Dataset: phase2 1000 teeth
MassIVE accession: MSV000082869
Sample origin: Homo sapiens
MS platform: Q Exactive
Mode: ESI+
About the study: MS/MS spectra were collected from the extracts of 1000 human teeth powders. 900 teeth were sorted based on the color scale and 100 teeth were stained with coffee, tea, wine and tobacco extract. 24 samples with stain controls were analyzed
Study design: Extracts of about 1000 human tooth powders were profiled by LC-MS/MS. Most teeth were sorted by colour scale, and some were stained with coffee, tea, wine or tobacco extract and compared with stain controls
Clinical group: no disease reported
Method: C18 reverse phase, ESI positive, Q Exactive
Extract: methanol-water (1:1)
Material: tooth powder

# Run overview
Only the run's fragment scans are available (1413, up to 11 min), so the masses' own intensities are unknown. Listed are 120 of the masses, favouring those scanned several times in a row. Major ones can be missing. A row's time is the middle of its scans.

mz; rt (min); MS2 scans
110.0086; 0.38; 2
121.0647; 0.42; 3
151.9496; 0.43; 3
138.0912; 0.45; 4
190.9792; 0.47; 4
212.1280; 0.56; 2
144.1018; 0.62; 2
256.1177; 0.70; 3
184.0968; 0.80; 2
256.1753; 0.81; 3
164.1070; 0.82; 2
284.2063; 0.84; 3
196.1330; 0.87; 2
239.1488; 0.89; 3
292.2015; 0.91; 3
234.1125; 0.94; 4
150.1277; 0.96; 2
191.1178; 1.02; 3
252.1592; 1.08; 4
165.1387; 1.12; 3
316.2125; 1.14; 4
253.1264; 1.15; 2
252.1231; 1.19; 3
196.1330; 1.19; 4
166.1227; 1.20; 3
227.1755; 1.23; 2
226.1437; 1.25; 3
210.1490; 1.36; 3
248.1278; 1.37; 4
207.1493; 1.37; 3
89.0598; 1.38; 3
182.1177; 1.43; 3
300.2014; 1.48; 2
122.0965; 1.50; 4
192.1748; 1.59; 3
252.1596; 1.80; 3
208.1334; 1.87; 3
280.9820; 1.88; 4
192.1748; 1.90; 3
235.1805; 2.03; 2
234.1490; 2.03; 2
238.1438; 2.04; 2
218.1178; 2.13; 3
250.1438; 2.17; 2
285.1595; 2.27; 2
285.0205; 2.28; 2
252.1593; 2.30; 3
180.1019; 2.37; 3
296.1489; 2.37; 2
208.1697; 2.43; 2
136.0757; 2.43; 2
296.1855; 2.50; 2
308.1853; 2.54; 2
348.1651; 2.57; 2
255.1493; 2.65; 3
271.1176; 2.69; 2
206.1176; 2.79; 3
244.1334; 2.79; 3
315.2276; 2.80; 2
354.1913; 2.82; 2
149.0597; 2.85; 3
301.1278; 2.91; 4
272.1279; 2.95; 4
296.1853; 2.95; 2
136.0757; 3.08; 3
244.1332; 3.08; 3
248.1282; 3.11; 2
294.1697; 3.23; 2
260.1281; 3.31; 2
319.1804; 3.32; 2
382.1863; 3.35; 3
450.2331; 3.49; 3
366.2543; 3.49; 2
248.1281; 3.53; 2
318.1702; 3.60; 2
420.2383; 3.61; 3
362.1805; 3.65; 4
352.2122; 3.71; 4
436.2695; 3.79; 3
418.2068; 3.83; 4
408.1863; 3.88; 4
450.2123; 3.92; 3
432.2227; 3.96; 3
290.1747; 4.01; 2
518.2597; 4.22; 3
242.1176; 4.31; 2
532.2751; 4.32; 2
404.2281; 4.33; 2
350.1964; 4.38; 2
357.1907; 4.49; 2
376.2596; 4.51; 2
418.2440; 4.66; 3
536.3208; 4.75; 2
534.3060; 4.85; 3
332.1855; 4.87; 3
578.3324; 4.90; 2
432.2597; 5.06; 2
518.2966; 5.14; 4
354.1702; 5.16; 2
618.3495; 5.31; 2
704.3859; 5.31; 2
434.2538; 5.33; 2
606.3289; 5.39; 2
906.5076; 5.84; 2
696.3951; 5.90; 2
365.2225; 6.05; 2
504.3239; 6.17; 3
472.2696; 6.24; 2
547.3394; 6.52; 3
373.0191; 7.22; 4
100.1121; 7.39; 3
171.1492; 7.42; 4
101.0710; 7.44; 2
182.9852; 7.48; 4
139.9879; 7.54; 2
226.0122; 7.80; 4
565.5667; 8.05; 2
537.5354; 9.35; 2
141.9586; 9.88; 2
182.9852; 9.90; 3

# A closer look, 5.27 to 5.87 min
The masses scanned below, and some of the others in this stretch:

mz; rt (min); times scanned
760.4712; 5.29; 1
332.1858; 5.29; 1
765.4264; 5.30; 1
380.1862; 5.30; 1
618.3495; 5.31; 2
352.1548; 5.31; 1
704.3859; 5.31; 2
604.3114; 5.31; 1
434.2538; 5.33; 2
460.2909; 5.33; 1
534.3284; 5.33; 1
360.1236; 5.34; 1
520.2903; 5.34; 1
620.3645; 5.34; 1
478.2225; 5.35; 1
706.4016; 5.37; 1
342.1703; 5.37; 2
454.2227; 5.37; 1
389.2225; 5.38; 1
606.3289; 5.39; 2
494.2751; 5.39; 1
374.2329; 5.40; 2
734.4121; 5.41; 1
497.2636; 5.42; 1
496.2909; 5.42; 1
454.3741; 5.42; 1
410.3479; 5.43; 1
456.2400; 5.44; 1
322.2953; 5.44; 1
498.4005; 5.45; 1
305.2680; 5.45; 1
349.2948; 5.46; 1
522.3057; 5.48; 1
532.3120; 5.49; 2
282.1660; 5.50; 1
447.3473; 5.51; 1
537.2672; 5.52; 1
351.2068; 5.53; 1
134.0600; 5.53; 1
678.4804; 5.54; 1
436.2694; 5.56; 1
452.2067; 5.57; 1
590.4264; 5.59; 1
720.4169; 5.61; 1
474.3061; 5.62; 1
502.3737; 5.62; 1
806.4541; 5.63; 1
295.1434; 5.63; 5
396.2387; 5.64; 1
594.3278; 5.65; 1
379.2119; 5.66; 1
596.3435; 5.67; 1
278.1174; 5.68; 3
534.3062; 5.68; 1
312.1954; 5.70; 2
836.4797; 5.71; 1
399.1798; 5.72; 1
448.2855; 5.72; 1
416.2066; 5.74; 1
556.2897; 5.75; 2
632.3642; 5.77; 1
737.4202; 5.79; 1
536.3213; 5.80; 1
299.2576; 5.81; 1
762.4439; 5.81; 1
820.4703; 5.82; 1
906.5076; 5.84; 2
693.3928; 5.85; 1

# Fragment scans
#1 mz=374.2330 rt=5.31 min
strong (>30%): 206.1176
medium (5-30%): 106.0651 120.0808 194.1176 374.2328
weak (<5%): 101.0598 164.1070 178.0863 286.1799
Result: The ion is C22H32NO4+.
Peak assignments: 106.0651 C7H8N+; 120.0808 C8H10N+; 194.1176 C11H16NO2+; 206.1176 C12H16NO2+; 286.1799 C18H24NO2+ (loss of C4H8O2); 374.2328 C22H32NO4+ (precursor)

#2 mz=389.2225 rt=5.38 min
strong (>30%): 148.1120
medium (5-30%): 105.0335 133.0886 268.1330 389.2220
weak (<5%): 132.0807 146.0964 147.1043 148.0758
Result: C25H29N2O2+; most likely C25H28N2O2 as [M+H]+. No structure assigned. Class: Benzene and substituted derivatives.
Peak assignments: 105.0335 C7H5O+; 148.1120 C10H14N+; 268.1330 C17H18NO2+; 389.2220 C25H29N2O2+ (precursor)

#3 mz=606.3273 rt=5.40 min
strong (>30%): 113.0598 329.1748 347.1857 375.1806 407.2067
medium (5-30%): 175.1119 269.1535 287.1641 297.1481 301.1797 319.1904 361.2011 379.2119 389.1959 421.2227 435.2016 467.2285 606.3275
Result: Candidate ion formulas, none certain: C32H48NO10+, score 0.75. Top candidate: [M+NH4]+ of C32H44O10. Assuming C32H48NO10+: fragments: 467.2285 C24H35O9+, 435.2016 C23H31O8+, 421.2227 C23H33O7+, 407.2067 C22H31O7+, 389.1959 C22H29O6+, 379.2119 C21H31O6+, 375.1806 C21H27O6+, 361.2011 C21H29O5+, 347.1857 C20H27O5+, 329.1748 C20H25O4+, 319.1904 C19H27O4+, 301.1797 C19H25O3+, 297.1481 C19H21O3+, 287.1641 C18H23O3+, 269.1535 C18H21O2+, 175.1119 C12H15O+, 113.0598 C6H9O2+.

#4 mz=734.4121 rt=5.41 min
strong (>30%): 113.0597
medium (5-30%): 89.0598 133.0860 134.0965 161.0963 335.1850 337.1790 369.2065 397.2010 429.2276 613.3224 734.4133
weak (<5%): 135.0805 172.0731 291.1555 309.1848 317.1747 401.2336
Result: Tentative composition C39H60NO12+.
Peak assignments: 89.0598 C4H9O2+; 113.0597 C6H9O2+; 133.0860 C6H13O3+; 134.0965 C9H12N+; 161.0963 C11H13O+; 335.1850 C19H27O5+; 337.1790 C22H25O3+; 369.2065 C23H29O4+; 397.2010 C24H29O5+; 429.2276 C25H33O6+; 613.3224 C31H49O12+; 734.4133 C39H60NO12+ (precursor)

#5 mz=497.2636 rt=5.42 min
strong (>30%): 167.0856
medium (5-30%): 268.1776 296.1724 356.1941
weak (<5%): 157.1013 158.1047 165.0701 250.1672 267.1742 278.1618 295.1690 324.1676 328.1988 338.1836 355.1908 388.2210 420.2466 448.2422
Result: Candidate ion formulas, none certain: C28H37N2O6+, score 0.14.

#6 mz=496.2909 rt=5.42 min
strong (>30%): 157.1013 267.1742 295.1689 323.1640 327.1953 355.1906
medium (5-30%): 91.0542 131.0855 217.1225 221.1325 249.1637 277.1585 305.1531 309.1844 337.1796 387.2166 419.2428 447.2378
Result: Tentative composition C26H42NO8+. Some main peaks are unassigned, so the spectrum may be mixed.

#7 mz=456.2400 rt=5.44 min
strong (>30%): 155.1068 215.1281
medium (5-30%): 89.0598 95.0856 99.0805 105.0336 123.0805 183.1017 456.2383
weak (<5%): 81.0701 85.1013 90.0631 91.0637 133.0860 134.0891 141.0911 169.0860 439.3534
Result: Candidate ion formulas, none certain: C23H38NO6S+, score 0.25. Small ions: 155.1068 C9H15O2+, 123.0805 C8H11O+, 99.0805 C6H11O+, 95.0856 C7H11+, 89.0598 C4H9O2+.

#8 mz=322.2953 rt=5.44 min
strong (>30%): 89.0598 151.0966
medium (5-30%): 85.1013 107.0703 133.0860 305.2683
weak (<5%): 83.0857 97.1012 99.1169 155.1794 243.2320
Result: [M+NH4]+ of C17H36O4; a weak lead is 2-[2-(2-undecoxyethoxy)ethoxy]ethanol, CCCCCCCCCCCOCCOCCOCCO or something close to it. Class: Organooxygen compounds.
Peak assignments: 85.1013 C6H13+; 107.0703 C4H11O3+; 151.0966 C6H15O4+; 305.2683 C17H37O4+ (loss of NH3)

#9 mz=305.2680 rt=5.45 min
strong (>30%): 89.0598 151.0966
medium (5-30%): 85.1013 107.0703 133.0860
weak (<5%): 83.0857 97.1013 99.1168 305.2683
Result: Elutes with scan 8, and together they fit one molecule, C17H36O4, as [M+NH4]+ there and [M+H]+ here. That would make the ion C17H37O4+.
Peak assignments: 85.1013 C6H13+; 107.0703 C4H11O3+; 151.0966 C6H15O4+; 305.2683 C17H37O4+ (precursor)

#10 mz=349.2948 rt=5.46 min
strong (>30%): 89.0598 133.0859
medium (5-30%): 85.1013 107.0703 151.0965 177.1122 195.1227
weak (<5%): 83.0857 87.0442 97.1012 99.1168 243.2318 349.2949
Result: The ion is C19H41O5+. Class: Organooxygen compounds.
Peak assignments: 85.1013 C6H13+; 107.0703 C4H11O3+; 151.0965 C6H15O4+; 195.1227 C8H19O5+; 349.2949 C19H41O5+ (precursor)

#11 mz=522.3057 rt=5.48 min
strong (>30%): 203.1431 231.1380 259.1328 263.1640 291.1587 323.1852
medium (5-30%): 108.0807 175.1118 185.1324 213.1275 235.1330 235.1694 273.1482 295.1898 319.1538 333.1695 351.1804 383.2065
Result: The ion is C28H44NO8+.
Peak assignments: 175.1118 C12H15O+; 185.1324 C14H17+; 203.1431 C14H19O+; 213.1275 C15H17O+; 231.1380 C15H19O2+; 235.1330 C14H19O3+; 235.1694 C15H23O2+; 259.1328 C16H19O3+; 263.1640 C16H23O3+; 273.1482 C17H21O3+; 291.1587 C17H23O4+; 295.1898 C17H27O4+; 319.1538 C18H23O5+; 323.1852 C18H27O5+; 333.1695 C19H25O5+; 351.1804 C19H27O6+; 383.2065 C20H31O7+

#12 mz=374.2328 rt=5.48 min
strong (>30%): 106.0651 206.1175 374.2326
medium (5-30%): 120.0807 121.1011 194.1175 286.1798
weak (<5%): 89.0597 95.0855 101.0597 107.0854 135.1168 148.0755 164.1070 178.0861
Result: The ion is C22H32NO4+.
Peak assignments: 106.0651 C7H8N+; 120.0807 C8H10N+; 121.1011 C9H13+; 194.1175 C11H16NO2+; 206.1175 C12H16NO2+; 286.1798 C18H24NO2+ (loss of C4H8O2); 374.2326 C22H32NO4+ (precursor)

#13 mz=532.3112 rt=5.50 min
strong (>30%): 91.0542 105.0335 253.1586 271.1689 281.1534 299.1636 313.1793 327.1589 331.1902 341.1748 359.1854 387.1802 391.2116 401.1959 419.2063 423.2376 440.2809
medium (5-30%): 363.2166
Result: Small ions: 91.0542 C7H7+. Possible markers: 91.0542 (benzyl or tropylium).

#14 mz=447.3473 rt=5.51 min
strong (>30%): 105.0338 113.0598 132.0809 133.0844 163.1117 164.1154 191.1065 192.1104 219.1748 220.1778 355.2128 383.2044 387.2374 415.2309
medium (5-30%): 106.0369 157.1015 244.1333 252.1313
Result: Small ions: 163.1117 C11H15O+, 157.1015 C12H13+, 132.0809 C9H10N+, 113.0598 C6H9O2+.

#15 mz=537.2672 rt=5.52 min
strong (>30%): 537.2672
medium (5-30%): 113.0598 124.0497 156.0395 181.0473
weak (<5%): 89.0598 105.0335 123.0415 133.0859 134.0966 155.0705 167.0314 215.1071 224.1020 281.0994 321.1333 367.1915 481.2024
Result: Small ions: 155.0705 C8H11O3+, 134.0966 C9H12N+, 113.0598 C6H9O2+.

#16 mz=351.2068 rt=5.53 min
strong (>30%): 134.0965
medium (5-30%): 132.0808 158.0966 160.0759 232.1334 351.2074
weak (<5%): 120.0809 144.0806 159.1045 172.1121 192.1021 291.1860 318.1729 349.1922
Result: C22H27N2O2+; most likely C22H26N2O2 as [M+H]+. No structure assigned.
Peak assignments: 132.0808 C9H10N+; 134.0965 C9H12N+; 158.0966 C11H12N+; 160.0759 C10H10NO+; 232.1334 C14H18NO2+; 351.2074 C22H27N2O2+ (precursor)

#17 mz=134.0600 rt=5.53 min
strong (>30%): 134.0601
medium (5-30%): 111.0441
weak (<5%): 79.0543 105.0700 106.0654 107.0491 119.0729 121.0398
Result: The ion is C8H8NO+.

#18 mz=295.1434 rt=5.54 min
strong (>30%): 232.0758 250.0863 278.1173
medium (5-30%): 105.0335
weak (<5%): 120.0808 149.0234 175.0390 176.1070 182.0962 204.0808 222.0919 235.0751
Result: Putatively Ethyl 2-cyano-3,3-diphenylacrylate (C18H15NO2, [M+NH4]+): c1ccccc1C(=C(C#N)C(=O)OCC)c1ccccc1.
Peak assignments: 105.0335 C7H5O+; 182.0962 C13H12N+; 204.0808 C15H10N+ (piece *C(C#N)=C(c1ccccc1)c1ccccc1); 222.0919 C15H12NO+ (loss of C3H7NO); 232.0758 C16H10NO+ (piece *C(=O)C(C#N)=C(c1ccccc1)c1ccccc1); 235.0751 C16H11O2+ (loss of C2H8N2); 250.0863 C16H12NO2+ (loss of C2H7N); 278.1173 C18H16NO2+ (loss of NH3)

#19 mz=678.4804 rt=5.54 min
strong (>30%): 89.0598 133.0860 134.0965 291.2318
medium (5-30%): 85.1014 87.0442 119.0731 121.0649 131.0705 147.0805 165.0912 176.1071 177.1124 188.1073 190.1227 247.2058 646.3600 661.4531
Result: The ion is C35H68NO11+.
Peak assignments: 85.1014 C6H13+; 87.0442 C4H7O2+; 89.0598 C4H9O2+; 121.0649 C8H9O+; 131.0705 C6H11O3+; 133.0860 C6H13O3+; 147.0805 C10H11O+; 165.0912 C10H13O2+; 176.1071 C11H14NO+; 177.1124 C8H17O4+; 188.1073 C12H14NO+; 190.1227 C12H16NO+; 247.2058 C17H27O+; 291.2318 C19H31O2+; 661.4531 C35H65O11+ (loss of NH3)

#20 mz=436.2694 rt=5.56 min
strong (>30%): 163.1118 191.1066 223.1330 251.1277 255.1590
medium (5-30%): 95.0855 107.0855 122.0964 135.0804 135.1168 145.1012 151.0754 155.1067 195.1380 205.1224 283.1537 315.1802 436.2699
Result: The ion is C24H38NO6+.
Peak assignments: 95.0855 C7H11+; 107.0855 C8H11+; 122.0964 C8H12N+; 135.0804 C9H11O+; 135.1168 C10H15+; 145.1012 C11H13+; 151.0754 C9H11O2+; 155.1067 C9H15O2+; 163.1118 C11H15O+; 191.1066 C12H15O2+; 195.1380 C12H19O2+; 205.1224 C13H17O2+; 223.1330 C13H19O3+; 251.1277 C14H19O4+; 255.1590 C14H23O4+; 283.1537 C15H23O5+; 315.1802 C16H27O6+; 436.2699 C24H38NO6+ (precursor)

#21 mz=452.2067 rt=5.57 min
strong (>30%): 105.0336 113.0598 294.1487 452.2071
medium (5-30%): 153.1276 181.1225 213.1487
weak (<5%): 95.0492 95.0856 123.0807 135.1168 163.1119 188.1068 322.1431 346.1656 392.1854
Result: Tentative composition C26H30NO6+.
Peak assignments: 105.0336 C7H5O+; 113.0598 C6H9O2+; 153.1276 C10H17O+; 181.1225 C11H17O2+; 213.1487 C12H21O3+; 294.1487 C19H20NO2+; 392.1854 C24H26NO4+ (loss of C2H4O2); 452.2071 C26H30NO6+ (precursor)

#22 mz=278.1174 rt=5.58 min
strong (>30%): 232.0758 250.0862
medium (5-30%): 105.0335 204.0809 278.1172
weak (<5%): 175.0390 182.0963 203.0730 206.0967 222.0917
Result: Level 2: Ethyl 2-cyano-3,3-diphenylacrylate | C18H15NO2 | [M+H]+ | CCOC(=O)C(C#N)=C(c1ccccc1)c1ccccc1.
Peak assignments: 105.0335 C7H5O+; 182.0963 C13H12N+ (loss of C5H4O2); 204.0809 C15H10N+ (piece *C(C#N)=C(c1ccccc1)c1ccccc1); 206.0967 C15H12N+ (piece *C(C#N)=C(c1ccccc1)c1ccccc1); 222.0917 C15H12NO+ (loss of C3H4O); 232.0758 C16H10NO+ (loss of C2H6O); 250.0862 C16H12NO2+ (loss of C2H4); 278.1172 C18H16NO2+ (precursor)

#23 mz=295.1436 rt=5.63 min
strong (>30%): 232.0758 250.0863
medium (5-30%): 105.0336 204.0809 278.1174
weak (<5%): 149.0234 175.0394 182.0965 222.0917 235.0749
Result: Ethyl 2-cyano-3,3-diphenylacrylate, C18H15NO2, [M+NH4]+, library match (level 2). SMILES CCOC(=O)C(C#N)=C(c1ccccc1)c1ccccc1.
Peak assignments: 105.0336 C7H5O+; 182.0965 C13H12N+; 204.0809 C15H10N+ (piece *C(C#N)=C(c1ccccc1)c1ccccc1); 222.0917 C15H12NO+ (loss of C3H7NO); 232.0758 C16H10NO+ (piece *C(=O)C(C#N)=C(c1ccccc1)c1ccccc1); 235.0749 C16H11O2+ (loss of C2H8N2); 250.0863 C16H12NO2+ (loss of C2H7N); 278.1174 C18H16NO2+ (loss of NH3)

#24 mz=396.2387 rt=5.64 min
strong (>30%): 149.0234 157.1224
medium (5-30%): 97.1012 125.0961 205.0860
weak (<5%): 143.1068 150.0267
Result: Tentative composition C21H34NO6+.
Peak assignments: 97.1012 C7H13+; 125.0961 C8H13O+; 149.0234 C8H5O3+; 157.1224 C9H17O2+; 205.0860 C12H13O3+

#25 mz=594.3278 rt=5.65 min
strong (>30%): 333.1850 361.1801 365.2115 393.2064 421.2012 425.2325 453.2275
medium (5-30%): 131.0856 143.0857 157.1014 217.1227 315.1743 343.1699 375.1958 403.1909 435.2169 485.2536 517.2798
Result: Small ions: 157.1014 C12H13+, 143.0857 C11H11+, 131.0856 C10H11+.

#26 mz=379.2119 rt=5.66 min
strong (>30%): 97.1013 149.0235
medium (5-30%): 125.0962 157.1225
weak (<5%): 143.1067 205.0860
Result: Tentative composition C21H31O6+.
Peak assignments: 97.1013 C7H13+; 125.0962 C8H13O+; 149.0235 C8H5O3+; 157.1225 C9H17O2+
Structure candidates for C21H30O6 [M+H]+, most likely first: CCCCCOC(=O)c1ccccc1C(=O)OCCCCCCCC(=O)O (in silico) 4%; CCCCCCOC(=O)c1ccccc1C(=O)OCC1(CC)COCOC1 3%; CCCC(=O)OCC(C)(C)COC(=O)c1ccccc1C(=O)OCC(C)C (in silico) 3%; something else 90%

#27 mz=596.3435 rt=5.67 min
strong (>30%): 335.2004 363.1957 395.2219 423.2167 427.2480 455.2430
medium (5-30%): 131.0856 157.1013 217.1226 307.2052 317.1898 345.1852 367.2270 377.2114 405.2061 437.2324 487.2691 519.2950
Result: Small ions: 157.1013 C12H13+, 131.0856 C10H11+.

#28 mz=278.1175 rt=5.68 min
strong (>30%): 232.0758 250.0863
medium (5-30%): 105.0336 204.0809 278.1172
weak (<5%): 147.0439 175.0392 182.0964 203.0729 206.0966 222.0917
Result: [M+H]+ of Ethyl 2-cyano-3,3-diphenylacrylate (C18H15NO2); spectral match. c1ccc(C(=C(C#N)C(=O)OCC)c2ccccc2)cc1.
Peak assignments: 105.0336 C7H5O+; 147.0439 C9H7O2+; 182.0964 C13H12N+ (loss of C5H4O2); 204.0809 C15H10N+ (piece *C(C#N)=C(c1ccccc1)c1ccccc1); 206.0966 C15H12N+ (piece *C(C#N)=C(c1ccccc1)c1ccccc1); 222.0917 C15H12NO+ (loss of C3H4O); 232.0758 C16H10NO+ (loss of C2H6O); 250.0863 C16H12NO2+ (loss of C2H4); 278.1172 C18H16NO2+ (precursor)

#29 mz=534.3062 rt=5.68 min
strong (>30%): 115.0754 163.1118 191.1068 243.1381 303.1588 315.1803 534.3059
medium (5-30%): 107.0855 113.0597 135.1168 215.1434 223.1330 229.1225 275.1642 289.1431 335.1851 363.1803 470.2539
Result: Tentative composition C29H44NO8+.
Peak assignments: 107.0855 C8H11+; 113.0597 C6H9O2+; 115.0754 C6H11O2+; 135.1168 C10H15+; 163.1118 C11H15O+; 191.1068 C12H15O2+; 215.1434 C15H19O+; 223.1330 C13H19O3+; 229.1225 C15H17O2+; 243.1381 C16H19O2+; 275.1642 C17H23O3+; 289.1431 C17H21O4+; 303.1588 C18H23O4+; 315.1803 C16H27O6+; 335.1851 C19H27O5+; 363.1803 C20H27O6+; 470.2539 C27H36NO6+; 534.3059 C29H44NO8+ (precursor)

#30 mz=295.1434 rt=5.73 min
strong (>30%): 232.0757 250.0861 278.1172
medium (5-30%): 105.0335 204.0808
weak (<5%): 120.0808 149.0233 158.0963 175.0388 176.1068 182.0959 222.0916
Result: Ethyl 2-cyano-3,3-diphenylacrylate, C18H15NO2, [M+NH4]+, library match (level 2). SMILES CCOC(=O)C(C#N)=C(c1ccccc1)c1ccccc1.
Peak assignments: 105.0335 C7H5O+; 182.0959 C13H12N+; 204.0808 C15H10N+ (piece *C(C#N)=C(c1ccccc1)c1ccccc1); 222.0916 C15H12NO+ (loss of C3H7NO); 232.0757 C16H10NO+ (piece *C(=O)C(C#N)=C(c1ccccc1)c1ccccc1); 250.0861 C16H12NO2+ (loss of C2H7N); 278.1172 C18H16NO2+ (loss of NH3)

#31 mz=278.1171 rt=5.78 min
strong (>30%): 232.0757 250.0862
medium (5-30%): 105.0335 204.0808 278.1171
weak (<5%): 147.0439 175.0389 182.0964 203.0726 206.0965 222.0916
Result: Neutral formula C18H15NO2 ([M+H]+); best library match Ethyl 2-cyano-3,3-diphenylacrylate, SMILES CCOC(=O)C(C#N)=C(c1ccccc1)c1ccccc1. Regioisomers cannot be ruled out by MS2.
Peak assignments: 105.0335 C7H5O+; 147.0439 C9H7O2+; 182.0964 C13H12N+ (loss of C5H4O2); 204.0808 C15H10N+ (piece *C(C#N)=C(c1ccccc1)c1ccccc1); 206.0965 C15H12N+ (piece *C(C#N)=C(c1ccccc1)c1ccccc1); 222.0916 C15H12NO+ (loss of C3H4O); 232.0757 C16H10NO+ (loss of C2H6O); 250.0862 C16H12NO2+ (loss of C2H4); 278.1171 C18H16NO2+ (precursor)

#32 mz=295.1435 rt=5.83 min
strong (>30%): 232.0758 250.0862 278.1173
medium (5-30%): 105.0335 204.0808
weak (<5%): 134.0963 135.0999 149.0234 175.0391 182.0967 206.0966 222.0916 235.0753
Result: Putatively Ethyl 2-cyano-3,3-diphenylacrylate (C18H15NO2, [M+NH4]+): CCOC(=O)C(C#N)=C(c1ccccc1)c1ccccc1 Isomers are not excluded.
Peak assignments: 105.0335 C7H5O+; 182.0967 C13H12N+; 204.0808 C15H10N+ (piece *C(C#N)=C(c1ccccc1)c1ccccc1); 222.0916 C15H12NO+ (loss of C3H7NO); 232.0758 C16H10NO+ (piece *C(=O)C(C#N)=C(c1ccccc1)c1ccccc1); 235.0753 C16H11O2+ (loss of C2H8N2); 250.0862 C16H12NO2+ (loss of C2H7N); 278.1173 C18H16NO2+ (loss of NH3)

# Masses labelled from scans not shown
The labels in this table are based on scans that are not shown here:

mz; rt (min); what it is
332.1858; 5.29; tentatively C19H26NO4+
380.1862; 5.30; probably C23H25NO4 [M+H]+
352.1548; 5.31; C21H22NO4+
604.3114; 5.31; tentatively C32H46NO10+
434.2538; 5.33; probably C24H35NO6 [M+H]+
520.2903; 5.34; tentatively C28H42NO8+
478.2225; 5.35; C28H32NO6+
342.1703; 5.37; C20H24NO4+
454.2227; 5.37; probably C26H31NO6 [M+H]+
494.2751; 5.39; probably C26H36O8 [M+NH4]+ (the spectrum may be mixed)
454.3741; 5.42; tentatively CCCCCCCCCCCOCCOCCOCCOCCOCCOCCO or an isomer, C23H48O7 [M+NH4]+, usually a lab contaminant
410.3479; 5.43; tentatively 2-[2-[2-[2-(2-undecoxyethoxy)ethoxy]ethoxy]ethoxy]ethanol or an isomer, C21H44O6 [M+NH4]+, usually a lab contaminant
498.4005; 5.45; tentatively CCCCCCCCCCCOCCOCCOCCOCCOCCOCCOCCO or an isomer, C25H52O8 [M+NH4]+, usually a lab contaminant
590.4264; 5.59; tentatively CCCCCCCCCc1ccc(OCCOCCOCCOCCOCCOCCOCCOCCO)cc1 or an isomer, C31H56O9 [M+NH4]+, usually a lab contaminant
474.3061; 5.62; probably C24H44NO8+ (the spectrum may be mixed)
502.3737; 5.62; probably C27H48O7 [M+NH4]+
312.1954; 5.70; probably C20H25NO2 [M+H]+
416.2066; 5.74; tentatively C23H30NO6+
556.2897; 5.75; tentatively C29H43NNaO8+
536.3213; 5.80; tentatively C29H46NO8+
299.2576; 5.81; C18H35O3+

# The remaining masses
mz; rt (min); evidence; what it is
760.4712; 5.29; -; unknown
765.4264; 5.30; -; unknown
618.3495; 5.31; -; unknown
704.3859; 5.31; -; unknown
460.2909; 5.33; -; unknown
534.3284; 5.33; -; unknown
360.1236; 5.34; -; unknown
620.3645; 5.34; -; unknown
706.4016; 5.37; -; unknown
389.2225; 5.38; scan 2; probably C25H28N2O2 [M+H]+
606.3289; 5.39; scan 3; unknown
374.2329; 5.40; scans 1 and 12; C22H32NO4+
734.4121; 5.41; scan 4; tentatively C39H60NO12+
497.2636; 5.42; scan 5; unknown
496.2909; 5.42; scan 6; tentatively C26H42NO8+ (the spectrum may be mixed)
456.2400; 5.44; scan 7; unknown
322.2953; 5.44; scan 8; tentatively 2-[2-(2-undecoxyethoxy)ethoxy]ethanol or an isomer, C17H36O4 [M+NH4]+, usually a lab contaminant
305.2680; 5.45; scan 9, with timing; probably [M+H]+ of the molecule that gives 322.2953 (tentatively 2-[2-(2-undecoxyethoxy)ethoxy]ethanol or an isomer), usually a lab contaminant
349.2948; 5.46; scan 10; C19H41O5+
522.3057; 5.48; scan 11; C28H44NO8+
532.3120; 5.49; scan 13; unknown
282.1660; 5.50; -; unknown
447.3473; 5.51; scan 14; unknown
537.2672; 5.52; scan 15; unknown
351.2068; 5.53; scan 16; probably C22H26N2O2 [M+H]+
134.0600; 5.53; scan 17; probably C8H8NO+
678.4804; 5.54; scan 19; C35H68NO11+
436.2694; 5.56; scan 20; C24H38NO6+
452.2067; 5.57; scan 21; tentatively C26H30NO6+
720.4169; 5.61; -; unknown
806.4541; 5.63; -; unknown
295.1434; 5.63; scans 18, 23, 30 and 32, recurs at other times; putatively Ethyl 2-cyano-3,3-diphenylacrylate, C18H15NO2 [M+NH4]+ (perhaps background, or a peak's tail)
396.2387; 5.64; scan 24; tentatively C21H34NO6+
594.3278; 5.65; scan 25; unknown
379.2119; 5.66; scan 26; tentatively C21H31O6+
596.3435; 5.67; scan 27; unknown
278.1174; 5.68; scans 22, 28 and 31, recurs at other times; putatively Ethyl 2-cyano-3,3-diphenylacrylate, C18H15NO2 [M+H]+ (perhaps background, or a peak's tail)
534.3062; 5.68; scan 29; tentatively C29H44NO8+
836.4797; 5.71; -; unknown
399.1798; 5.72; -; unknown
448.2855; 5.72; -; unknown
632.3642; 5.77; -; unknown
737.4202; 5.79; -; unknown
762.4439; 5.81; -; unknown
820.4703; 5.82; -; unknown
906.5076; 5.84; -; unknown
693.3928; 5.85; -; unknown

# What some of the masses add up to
- At 5.44 min, 2 masses probably come from one molecule, tentatively 2-[2-(2-undecoxyethoxy)ethoxy]ethanol or an isomer (C17H36O4), usually a lab contaminant: 322.2953 [M+NH4]+ and 305.2680 [M+H]+.